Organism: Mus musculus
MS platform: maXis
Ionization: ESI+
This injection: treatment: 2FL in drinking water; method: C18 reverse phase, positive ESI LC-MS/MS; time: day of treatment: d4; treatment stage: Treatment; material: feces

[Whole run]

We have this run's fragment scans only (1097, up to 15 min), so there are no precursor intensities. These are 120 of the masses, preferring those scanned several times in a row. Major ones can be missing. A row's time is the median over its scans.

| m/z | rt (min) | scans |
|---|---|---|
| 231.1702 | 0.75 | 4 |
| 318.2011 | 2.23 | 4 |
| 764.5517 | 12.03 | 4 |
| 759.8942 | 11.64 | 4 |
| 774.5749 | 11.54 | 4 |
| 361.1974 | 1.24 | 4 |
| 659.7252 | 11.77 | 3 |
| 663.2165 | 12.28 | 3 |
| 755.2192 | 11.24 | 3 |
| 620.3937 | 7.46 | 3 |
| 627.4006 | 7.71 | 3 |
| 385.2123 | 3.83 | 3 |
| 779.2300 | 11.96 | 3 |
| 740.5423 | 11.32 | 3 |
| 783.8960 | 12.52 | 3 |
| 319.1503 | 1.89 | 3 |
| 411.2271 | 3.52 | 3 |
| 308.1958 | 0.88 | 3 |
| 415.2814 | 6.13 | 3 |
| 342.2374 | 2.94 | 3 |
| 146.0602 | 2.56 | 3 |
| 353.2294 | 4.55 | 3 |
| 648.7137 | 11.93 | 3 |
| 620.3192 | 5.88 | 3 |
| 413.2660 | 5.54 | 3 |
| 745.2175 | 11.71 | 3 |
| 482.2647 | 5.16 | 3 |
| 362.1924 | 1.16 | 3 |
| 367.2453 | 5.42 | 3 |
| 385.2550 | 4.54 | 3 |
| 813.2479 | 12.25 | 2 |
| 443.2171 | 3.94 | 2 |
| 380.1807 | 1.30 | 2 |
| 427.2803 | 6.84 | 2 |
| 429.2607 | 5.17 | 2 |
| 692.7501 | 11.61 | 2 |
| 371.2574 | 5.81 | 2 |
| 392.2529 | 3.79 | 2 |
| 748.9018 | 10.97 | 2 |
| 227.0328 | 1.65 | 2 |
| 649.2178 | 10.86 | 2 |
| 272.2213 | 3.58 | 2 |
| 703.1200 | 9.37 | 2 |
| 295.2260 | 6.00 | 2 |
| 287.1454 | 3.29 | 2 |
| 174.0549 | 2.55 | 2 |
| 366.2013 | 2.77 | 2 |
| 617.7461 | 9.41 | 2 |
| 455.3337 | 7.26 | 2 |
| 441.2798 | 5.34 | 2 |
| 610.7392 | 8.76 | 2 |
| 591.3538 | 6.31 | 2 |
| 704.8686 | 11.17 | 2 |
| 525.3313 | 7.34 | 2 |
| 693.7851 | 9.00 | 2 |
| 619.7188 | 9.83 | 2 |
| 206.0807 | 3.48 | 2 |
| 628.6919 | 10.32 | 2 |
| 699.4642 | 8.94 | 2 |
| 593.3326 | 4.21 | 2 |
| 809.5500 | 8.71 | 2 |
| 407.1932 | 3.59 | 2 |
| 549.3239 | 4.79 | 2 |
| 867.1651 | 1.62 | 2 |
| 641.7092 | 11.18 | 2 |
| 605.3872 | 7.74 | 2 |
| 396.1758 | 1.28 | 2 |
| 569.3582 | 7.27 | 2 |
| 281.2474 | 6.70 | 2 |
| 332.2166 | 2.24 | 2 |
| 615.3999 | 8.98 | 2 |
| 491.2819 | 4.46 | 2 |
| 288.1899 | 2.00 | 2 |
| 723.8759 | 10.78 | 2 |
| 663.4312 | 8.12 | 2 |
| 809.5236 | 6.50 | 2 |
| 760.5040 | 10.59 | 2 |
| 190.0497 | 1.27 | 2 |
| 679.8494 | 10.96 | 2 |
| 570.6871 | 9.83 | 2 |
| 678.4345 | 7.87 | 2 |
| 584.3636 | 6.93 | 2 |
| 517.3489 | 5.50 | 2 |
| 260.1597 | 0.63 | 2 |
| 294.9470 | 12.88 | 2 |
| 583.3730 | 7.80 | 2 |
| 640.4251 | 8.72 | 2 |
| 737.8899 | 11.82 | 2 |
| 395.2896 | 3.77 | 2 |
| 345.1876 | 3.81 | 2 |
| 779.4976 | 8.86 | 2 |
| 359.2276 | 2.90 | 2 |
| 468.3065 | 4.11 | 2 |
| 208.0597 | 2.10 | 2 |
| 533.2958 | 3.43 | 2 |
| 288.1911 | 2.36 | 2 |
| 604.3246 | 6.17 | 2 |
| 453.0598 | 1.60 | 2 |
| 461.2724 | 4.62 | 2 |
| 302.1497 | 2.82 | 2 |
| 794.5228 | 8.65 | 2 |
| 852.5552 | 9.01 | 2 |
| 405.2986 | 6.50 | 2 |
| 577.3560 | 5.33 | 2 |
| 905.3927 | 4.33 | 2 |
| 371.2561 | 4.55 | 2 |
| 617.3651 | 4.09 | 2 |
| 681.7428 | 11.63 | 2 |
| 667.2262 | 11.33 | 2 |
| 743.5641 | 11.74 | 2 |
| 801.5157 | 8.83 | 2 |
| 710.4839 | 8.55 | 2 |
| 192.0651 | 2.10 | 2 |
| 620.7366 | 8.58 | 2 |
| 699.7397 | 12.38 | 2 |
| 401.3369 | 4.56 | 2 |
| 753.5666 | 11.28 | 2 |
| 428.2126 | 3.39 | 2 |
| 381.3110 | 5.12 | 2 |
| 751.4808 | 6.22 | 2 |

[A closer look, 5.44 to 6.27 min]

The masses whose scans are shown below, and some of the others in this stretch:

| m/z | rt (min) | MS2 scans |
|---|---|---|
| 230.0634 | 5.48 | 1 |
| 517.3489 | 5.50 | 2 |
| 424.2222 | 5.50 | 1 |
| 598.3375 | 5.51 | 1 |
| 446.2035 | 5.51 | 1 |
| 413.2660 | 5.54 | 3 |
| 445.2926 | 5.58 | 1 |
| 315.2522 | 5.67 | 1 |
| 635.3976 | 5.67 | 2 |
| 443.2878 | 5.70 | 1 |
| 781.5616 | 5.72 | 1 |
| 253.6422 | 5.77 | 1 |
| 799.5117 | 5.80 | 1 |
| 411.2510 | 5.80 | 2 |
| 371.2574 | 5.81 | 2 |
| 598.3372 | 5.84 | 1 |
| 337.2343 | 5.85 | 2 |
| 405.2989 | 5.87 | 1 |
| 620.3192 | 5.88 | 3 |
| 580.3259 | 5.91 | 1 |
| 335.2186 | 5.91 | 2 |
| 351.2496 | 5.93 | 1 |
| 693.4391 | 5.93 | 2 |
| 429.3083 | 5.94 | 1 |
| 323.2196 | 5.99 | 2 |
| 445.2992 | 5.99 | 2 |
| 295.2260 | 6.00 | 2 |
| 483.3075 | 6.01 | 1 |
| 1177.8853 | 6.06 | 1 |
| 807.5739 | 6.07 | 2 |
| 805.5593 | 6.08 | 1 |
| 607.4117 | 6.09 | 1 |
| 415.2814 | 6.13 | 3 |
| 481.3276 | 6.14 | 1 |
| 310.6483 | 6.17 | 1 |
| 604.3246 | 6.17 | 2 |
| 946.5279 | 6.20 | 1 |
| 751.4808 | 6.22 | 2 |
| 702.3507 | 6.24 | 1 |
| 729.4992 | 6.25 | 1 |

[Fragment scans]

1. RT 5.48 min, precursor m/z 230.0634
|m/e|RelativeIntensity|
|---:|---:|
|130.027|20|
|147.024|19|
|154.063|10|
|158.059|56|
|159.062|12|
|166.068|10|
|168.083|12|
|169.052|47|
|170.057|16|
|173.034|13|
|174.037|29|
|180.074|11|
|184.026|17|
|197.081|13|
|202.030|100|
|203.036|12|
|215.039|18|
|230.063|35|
Ion formula probably C13H12NOS+.

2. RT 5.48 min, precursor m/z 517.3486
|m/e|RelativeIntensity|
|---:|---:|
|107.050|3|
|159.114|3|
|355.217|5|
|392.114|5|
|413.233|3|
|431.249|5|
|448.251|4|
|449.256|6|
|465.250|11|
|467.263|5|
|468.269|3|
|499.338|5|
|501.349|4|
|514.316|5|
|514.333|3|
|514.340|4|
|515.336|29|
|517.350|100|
Precursor loses H2O to 499.338. Fragments with one fitting formula: 107.050 C7H7O+. Formula: undetermined. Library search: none.

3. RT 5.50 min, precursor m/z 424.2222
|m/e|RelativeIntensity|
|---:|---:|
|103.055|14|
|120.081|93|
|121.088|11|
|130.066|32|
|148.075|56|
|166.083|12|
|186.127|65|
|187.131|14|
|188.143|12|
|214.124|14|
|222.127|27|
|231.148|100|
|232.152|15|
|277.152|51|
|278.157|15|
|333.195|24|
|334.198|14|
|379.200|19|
Precursor loses CH3NO to 379.200. Likely formula C24H29N3O4 ([M+H]+, ion C24H30N3O4+).

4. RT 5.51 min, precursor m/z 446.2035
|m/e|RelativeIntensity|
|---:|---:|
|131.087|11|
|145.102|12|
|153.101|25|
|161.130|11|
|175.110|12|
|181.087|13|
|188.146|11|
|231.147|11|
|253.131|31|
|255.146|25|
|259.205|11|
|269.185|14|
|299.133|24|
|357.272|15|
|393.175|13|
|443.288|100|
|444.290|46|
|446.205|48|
Appears at about the same time as scan 3, and together they fit one molecule, C24H29N3O4, as [M+H]+ there and [M+Na]+ here. That would make the ion C24H29N3NaO4+.

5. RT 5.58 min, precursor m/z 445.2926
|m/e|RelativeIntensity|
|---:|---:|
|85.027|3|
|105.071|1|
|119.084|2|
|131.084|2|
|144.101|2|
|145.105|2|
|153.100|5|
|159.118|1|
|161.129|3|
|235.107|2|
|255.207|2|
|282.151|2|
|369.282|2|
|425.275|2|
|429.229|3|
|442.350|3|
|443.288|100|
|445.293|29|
Ion formula C25H42NaO5+; adduct and structure open. Much of the strong signal is not assigned to this ion.

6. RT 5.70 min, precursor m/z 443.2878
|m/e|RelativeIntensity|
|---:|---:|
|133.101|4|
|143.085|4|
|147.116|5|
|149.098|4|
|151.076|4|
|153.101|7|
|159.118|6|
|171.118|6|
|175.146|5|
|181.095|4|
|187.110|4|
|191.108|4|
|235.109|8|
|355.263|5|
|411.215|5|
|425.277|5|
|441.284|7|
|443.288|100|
Precursor loses H2O to 425.277. Ion formula probably C24H40N2NaO4+. This scan alone may not settle the call.

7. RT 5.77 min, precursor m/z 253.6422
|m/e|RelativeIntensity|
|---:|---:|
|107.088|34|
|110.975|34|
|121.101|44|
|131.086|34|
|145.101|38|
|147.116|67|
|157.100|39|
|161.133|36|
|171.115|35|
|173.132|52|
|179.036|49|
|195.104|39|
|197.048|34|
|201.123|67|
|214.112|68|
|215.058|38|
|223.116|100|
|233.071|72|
Formula: undetermined. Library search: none.

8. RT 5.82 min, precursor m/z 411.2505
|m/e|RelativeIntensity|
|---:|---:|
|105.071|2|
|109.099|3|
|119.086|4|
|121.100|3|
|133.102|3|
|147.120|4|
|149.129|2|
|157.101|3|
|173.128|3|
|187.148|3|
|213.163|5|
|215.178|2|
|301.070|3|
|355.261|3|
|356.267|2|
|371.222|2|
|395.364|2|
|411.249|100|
Ion formula probably C24H36NaO4+.

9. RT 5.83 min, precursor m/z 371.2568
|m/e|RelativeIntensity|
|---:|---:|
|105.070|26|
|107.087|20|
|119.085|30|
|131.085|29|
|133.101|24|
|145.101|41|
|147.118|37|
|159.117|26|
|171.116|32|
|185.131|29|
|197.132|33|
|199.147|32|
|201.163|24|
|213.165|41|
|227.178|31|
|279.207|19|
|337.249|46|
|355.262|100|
Ion formula C24H35O3+; adduct and structure open. Class: Steroids and steroid derivatives.

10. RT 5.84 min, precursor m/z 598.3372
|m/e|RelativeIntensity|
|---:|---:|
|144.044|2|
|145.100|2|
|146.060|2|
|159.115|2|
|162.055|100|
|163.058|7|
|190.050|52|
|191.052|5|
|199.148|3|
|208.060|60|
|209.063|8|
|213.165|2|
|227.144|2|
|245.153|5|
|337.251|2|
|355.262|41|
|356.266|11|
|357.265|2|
Formula: undetermined. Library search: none. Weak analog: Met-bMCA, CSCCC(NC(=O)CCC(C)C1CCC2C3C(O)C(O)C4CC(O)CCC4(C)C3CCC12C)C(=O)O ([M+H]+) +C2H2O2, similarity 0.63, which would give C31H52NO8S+.

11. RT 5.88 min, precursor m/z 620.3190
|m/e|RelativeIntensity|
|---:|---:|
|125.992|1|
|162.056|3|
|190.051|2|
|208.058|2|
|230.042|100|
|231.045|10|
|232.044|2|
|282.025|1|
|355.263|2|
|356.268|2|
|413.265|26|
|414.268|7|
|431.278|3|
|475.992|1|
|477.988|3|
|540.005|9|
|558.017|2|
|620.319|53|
Formula candidates: C29H51NO11P+ 0.22. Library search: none.

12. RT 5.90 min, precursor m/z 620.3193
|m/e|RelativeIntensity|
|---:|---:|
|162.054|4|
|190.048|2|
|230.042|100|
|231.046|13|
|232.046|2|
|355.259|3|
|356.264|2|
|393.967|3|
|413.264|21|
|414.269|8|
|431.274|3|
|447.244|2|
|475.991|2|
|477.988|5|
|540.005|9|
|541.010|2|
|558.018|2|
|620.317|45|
Formula candidates: C29H51NO11P+ 0.18. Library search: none.

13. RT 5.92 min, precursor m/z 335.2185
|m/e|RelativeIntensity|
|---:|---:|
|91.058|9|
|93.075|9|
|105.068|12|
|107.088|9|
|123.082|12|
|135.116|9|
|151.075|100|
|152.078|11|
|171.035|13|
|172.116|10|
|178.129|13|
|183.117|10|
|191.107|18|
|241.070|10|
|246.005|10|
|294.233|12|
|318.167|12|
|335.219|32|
Ion formula probably C18H32NaO4+.

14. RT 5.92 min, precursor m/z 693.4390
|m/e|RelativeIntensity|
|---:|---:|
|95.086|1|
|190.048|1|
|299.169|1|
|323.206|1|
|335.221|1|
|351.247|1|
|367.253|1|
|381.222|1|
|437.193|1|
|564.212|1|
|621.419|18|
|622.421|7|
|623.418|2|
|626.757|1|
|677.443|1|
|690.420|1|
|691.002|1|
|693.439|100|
Ion formula probably C33H66NaO13+. Another ion of the same compound would help confirm this.

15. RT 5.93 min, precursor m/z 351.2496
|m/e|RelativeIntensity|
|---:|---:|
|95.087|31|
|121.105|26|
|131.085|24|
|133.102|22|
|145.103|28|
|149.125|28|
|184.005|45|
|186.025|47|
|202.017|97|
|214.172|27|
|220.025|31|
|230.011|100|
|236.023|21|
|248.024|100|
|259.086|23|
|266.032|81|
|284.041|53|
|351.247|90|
Fragments with one fitting formula: 133.102 C10H13+. Formula: undetermined. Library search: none.

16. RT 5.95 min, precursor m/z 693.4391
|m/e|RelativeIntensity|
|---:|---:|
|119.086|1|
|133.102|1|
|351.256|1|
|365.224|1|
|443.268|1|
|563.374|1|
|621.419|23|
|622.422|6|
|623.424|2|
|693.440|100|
Ion formula probably C33H66NaO13+.
Ranked candidates for C33H66O13 [M+Na]+:
  0.49 CC(O)COC(C)COC(C)COC(C)COC(C)COC(C)COC(C)COC(C)COC(C)COC(C)COCCC(=O)O
  0.51 none of these

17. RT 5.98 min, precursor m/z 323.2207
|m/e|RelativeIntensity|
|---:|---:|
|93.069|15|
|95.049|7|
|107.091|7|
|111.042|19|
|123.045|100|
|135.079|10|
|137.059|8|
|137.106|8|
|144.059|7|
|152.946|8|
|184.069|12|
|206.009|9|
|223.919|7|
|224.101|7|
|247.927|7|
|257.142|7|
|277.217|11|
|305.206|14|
Likely formula C19H30O4 ([M+H]+, ion C19H31O4+).
Ranked candidates for C19H30O4 [M+H]+:
  0.06 O=C(O)CCCCCCCCCCCCc1cc(O)cc(O)c1 (in silico)
  0.06 1-(3,5-dihydroxyphenyl)-12-hydroxytridecan-2-one, CC(O)CCCCCCCCCC(=O)Cc1cc(O)cc(O)c1
  0.88 none of these

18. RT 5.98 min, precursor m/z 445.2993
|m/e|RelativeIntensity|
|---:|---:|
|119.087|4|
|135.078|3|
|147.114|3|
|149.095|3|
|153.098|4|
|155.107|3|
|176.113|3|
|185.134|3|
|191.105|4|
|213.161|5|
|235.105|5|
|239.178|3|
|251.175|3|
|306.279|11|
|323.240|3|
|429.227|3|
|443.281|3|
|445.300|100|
Formula: undetermined. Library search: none.

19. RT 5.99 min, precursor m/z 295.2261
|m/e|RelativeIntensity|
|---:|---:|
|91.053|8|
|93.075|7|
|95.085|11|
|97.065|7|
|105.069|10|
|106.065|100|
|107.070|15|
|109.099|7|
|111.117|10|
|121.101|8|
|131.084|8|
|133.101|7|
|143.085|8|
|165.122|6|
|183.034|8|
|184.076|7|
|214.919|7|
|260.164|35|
Ion formula C18H31O3+; adduct and structure open. This scan alone may not settle the call. Much of the strong signal is not assigned to this ion.

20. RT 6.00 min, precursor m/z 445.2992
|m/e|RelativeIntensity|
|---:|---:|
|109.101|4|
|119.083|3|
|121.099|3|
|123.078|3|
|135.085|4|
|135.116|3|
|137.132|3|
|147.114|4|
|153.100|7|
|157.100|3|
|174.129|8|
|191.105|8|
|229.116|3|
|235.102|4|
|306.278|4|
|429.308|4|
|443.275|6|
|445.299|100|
Fragments with one fitting formula: 109.101 C8H13+. Formula: undetermined. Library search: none.

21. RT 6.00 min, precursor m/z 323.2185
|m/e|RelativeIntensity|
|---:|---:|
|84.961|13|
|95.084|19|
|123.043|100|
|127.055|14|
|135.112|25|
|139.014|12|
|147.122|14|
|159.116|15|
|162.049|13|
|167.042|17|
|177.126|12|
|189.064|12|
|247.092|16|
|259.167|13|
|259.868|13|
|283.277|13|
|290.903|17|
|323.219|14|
Ion formula probably C19H31O4+. This scan alone may not settle the call. Much of the strong signal is not assigned to this ion.

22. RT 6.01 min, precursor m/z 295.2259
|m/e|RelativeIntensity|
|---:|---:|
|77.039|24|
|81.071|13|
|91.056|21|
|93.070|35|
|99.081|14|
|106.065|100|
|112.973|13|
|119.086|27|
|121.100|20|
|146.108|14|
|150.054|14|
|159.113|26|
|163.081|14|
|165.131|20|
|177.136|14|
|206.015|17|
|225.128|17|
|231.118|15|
Ion formula probably C18H31O3+. Much of the strong signal is not assigned to this ion.

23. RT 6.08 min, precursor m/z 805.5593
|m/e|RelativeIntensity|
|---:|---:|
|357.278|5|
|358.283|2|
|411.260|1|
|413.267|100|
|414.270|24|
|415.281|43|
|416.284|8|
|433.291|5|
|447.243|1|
Tentatively CC(CCC(=O)O)C1CCC2C3C(O)CC4CC(OC(=O)CCC(C)C5CCC6C7C(O)CC8CC(O)CCC8(C)C7CC(O)C56C)CCC4(C)C3CCC12C or a related isomer (C48H78O8, [M+Na]+). Another ion of the same compound would help confirm this.

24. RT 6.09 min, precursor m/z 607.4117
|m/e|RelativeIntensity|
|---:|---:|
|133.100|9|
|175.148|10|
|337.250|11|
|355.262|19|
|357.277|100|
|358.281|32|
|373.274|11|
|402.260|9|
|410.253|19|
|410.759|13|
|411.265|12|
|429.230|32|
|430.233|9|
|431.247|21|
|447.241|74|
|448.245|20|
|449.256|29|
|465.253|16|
Formula: undetermined. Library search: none.

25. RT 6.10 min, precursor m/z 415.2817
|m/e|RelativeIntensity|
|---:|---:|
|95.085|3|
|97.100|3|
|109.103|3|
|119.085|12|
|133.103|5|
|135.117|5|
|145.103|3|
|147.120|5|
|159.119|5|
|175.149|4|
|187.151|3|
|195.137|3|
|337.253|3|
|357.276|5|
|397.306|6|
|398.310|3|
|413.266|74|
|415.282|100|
Ion formula C24H40NaO4+; adduct and structure open.

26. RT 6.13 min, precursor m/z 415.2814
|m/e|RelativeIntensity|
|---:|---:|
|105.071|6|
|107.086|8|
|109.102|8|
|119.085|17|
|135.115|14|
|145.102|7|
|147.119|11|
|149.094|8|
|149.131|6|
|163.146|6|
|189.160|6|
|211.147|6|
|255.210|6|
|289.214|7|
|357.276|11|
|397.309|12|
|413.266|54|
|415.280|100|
Ion formula C24H40NaO4+; adduct and structure open.

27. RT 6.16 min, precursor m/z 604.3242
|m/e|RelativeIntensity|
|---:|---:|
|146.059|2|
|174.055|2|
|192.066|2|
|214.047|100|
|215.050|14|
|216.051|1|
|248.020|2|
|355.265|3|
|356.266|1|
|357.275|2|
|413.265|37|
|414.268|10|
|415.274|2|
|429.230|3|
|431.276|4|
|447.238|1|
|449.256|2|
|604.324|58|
Ion formula probably C34H47NNaO7+.
Ranked candidates for C34H47NO7 [M+Na]+:
  0.23 CC(CCC(=O)O)C1CCC2C3C(O)CC4CC(OC(=O)CC5C(=O)Nc6ccccc65)CCC4(C)C3CC(O)C12C (in silico)
  0.77 none of these

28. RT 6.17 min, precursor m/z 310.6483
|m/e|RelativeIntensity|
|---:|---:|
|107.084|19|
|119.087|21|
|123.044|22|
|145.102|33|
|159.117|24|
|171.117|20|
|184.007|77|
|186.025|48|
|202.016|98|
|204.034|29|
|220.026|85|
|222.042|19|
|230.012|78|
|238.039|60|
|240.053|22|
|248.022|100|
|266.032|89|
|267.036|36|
Formula: undetermined. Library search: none.

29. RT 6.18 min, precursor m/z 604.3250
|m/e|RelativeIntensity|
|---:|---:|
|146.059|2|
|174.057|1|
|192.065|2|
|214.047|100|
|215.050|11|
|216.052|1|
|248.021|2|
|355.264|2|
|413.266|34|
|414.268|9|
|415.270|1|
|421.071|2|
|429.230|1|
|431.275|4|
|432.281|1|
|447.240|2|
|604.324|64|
Ion formula probably C34H47NNaO7+.
Ranked candidates for C34H47NO7 [M+Na]+:
  0.23 CC(CCC(=O)O)C1CCC2C3C(O)CC4CC(OC(=O)CC5C(=O)Nc6ccccc65)CCC4(C)C3CC(O)C12C (in silico)
  0.77 none of these

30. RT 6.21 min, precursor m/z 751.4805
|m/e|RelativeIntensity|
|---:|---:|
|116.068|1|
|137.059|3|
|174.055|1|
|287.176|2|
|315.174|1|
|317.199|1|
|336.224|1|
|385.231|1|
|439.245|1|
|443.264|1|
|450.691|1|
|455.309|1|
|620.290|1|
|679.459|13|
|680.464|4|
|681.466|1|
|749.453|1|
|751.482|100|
Ion formula probably C36H72NaO14+. Another ion of the same compound would help confirm this.

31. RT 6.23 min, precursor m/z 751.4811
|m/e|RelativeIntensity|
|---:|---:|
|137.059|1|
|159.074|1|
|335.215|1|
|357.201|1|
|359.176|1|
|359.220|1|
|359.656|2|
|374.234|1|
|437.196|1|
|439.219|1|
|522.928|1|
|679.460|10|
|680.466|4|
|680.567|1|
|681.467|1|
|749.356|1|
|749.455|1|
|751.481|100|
Ion formula probably C36H72NaO14+. Another ion of the same compound would help confirm this.

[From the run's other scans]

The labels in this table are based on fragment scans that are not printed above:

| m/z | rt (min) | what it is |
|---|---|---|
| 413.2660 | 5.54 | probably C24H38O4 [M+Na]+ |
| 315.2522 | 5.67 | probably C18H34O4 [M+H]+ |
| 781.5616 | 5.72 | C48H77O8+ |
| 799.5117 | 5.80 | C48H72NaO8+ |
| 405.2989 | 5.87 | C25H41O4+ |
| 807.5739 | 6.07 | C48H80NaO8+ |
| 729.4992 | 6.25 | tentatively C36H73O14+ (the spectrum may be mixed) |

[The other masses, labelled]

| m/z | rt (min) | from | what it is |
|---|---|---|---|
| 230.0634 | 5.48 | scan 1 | tentatively C13H12NOS+ |
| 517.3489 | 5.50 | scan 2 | not assigned |
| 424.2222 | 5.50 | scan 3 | probably C24H29N3O4 [M+H]+ |
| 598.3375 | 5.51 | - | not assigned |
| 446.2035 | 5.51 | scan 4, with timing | probably [M+Na]+ of the molecule that gives 424.2222 (C24H29N3O4) |
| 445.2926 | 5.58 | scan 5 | probably C25H42NaO5+ (the spectrum may be mixed) |
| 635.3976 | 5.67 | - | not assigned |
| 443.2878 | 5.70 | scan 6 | tentatively C24H40N2NaO4+ |
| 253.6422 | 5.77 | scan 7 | not assigned |
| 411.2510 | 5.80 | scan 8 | tentatively C24H36NaO4+ |
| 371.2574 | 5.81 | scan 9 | C24H35O3+ |
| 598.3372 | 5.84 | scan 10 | not assigned |
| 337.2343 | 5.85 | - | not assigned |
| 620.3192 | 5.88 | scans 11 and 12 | not assigned |
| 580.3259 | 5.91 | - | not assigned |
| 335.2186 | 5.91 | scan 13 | tentatively C18H32NaO4+ |
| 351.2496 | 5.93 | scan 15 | not assigned |
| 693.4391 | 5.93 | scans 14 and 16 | tentatively C33H66NaO13+ |
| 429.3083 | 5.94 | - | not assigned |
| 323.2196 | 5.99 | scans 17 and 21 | probably C19H30O4 [M+H]+ |
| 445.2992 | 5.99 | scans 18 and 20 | not assigned |
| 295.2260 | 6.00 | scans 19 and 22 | probably C18H31O3+ (the spectrum may be mixed) |
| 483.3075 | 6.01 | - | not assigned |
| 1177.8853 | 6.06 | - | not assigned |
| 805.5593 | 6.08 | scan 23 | tentatively CC(CCC(=O)O)C1CCC2C3C(O)CC4CC(OC(=O)CCC(C)C5CCC6C7C(O)CC8CC(O)CCC8(C)C7CC(O)C56C)CCC4(C)C3CCC12C or an isomer, C48H78O8 [M+Na]+ |
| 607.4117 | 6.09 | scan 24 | not assigned |
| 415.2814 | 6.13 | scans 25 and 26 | probably C24H40NaO4+ |
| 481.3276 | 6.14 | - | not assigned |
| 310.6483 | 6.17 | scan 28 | not assigned |
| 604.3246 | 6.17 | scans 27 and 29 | tentatively C34H47NNaO7+ |
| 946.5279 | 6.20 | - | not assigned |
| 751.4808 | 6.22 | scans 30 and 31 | tentatively C36H72NaO14+ |
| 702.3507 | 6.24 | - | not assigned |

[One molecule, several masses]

- At 5.50 min, 2 masses probably come from one molecule, C24H29N3O4: 424.2222 [M+H]+ and 446.2035 [M+Na]+.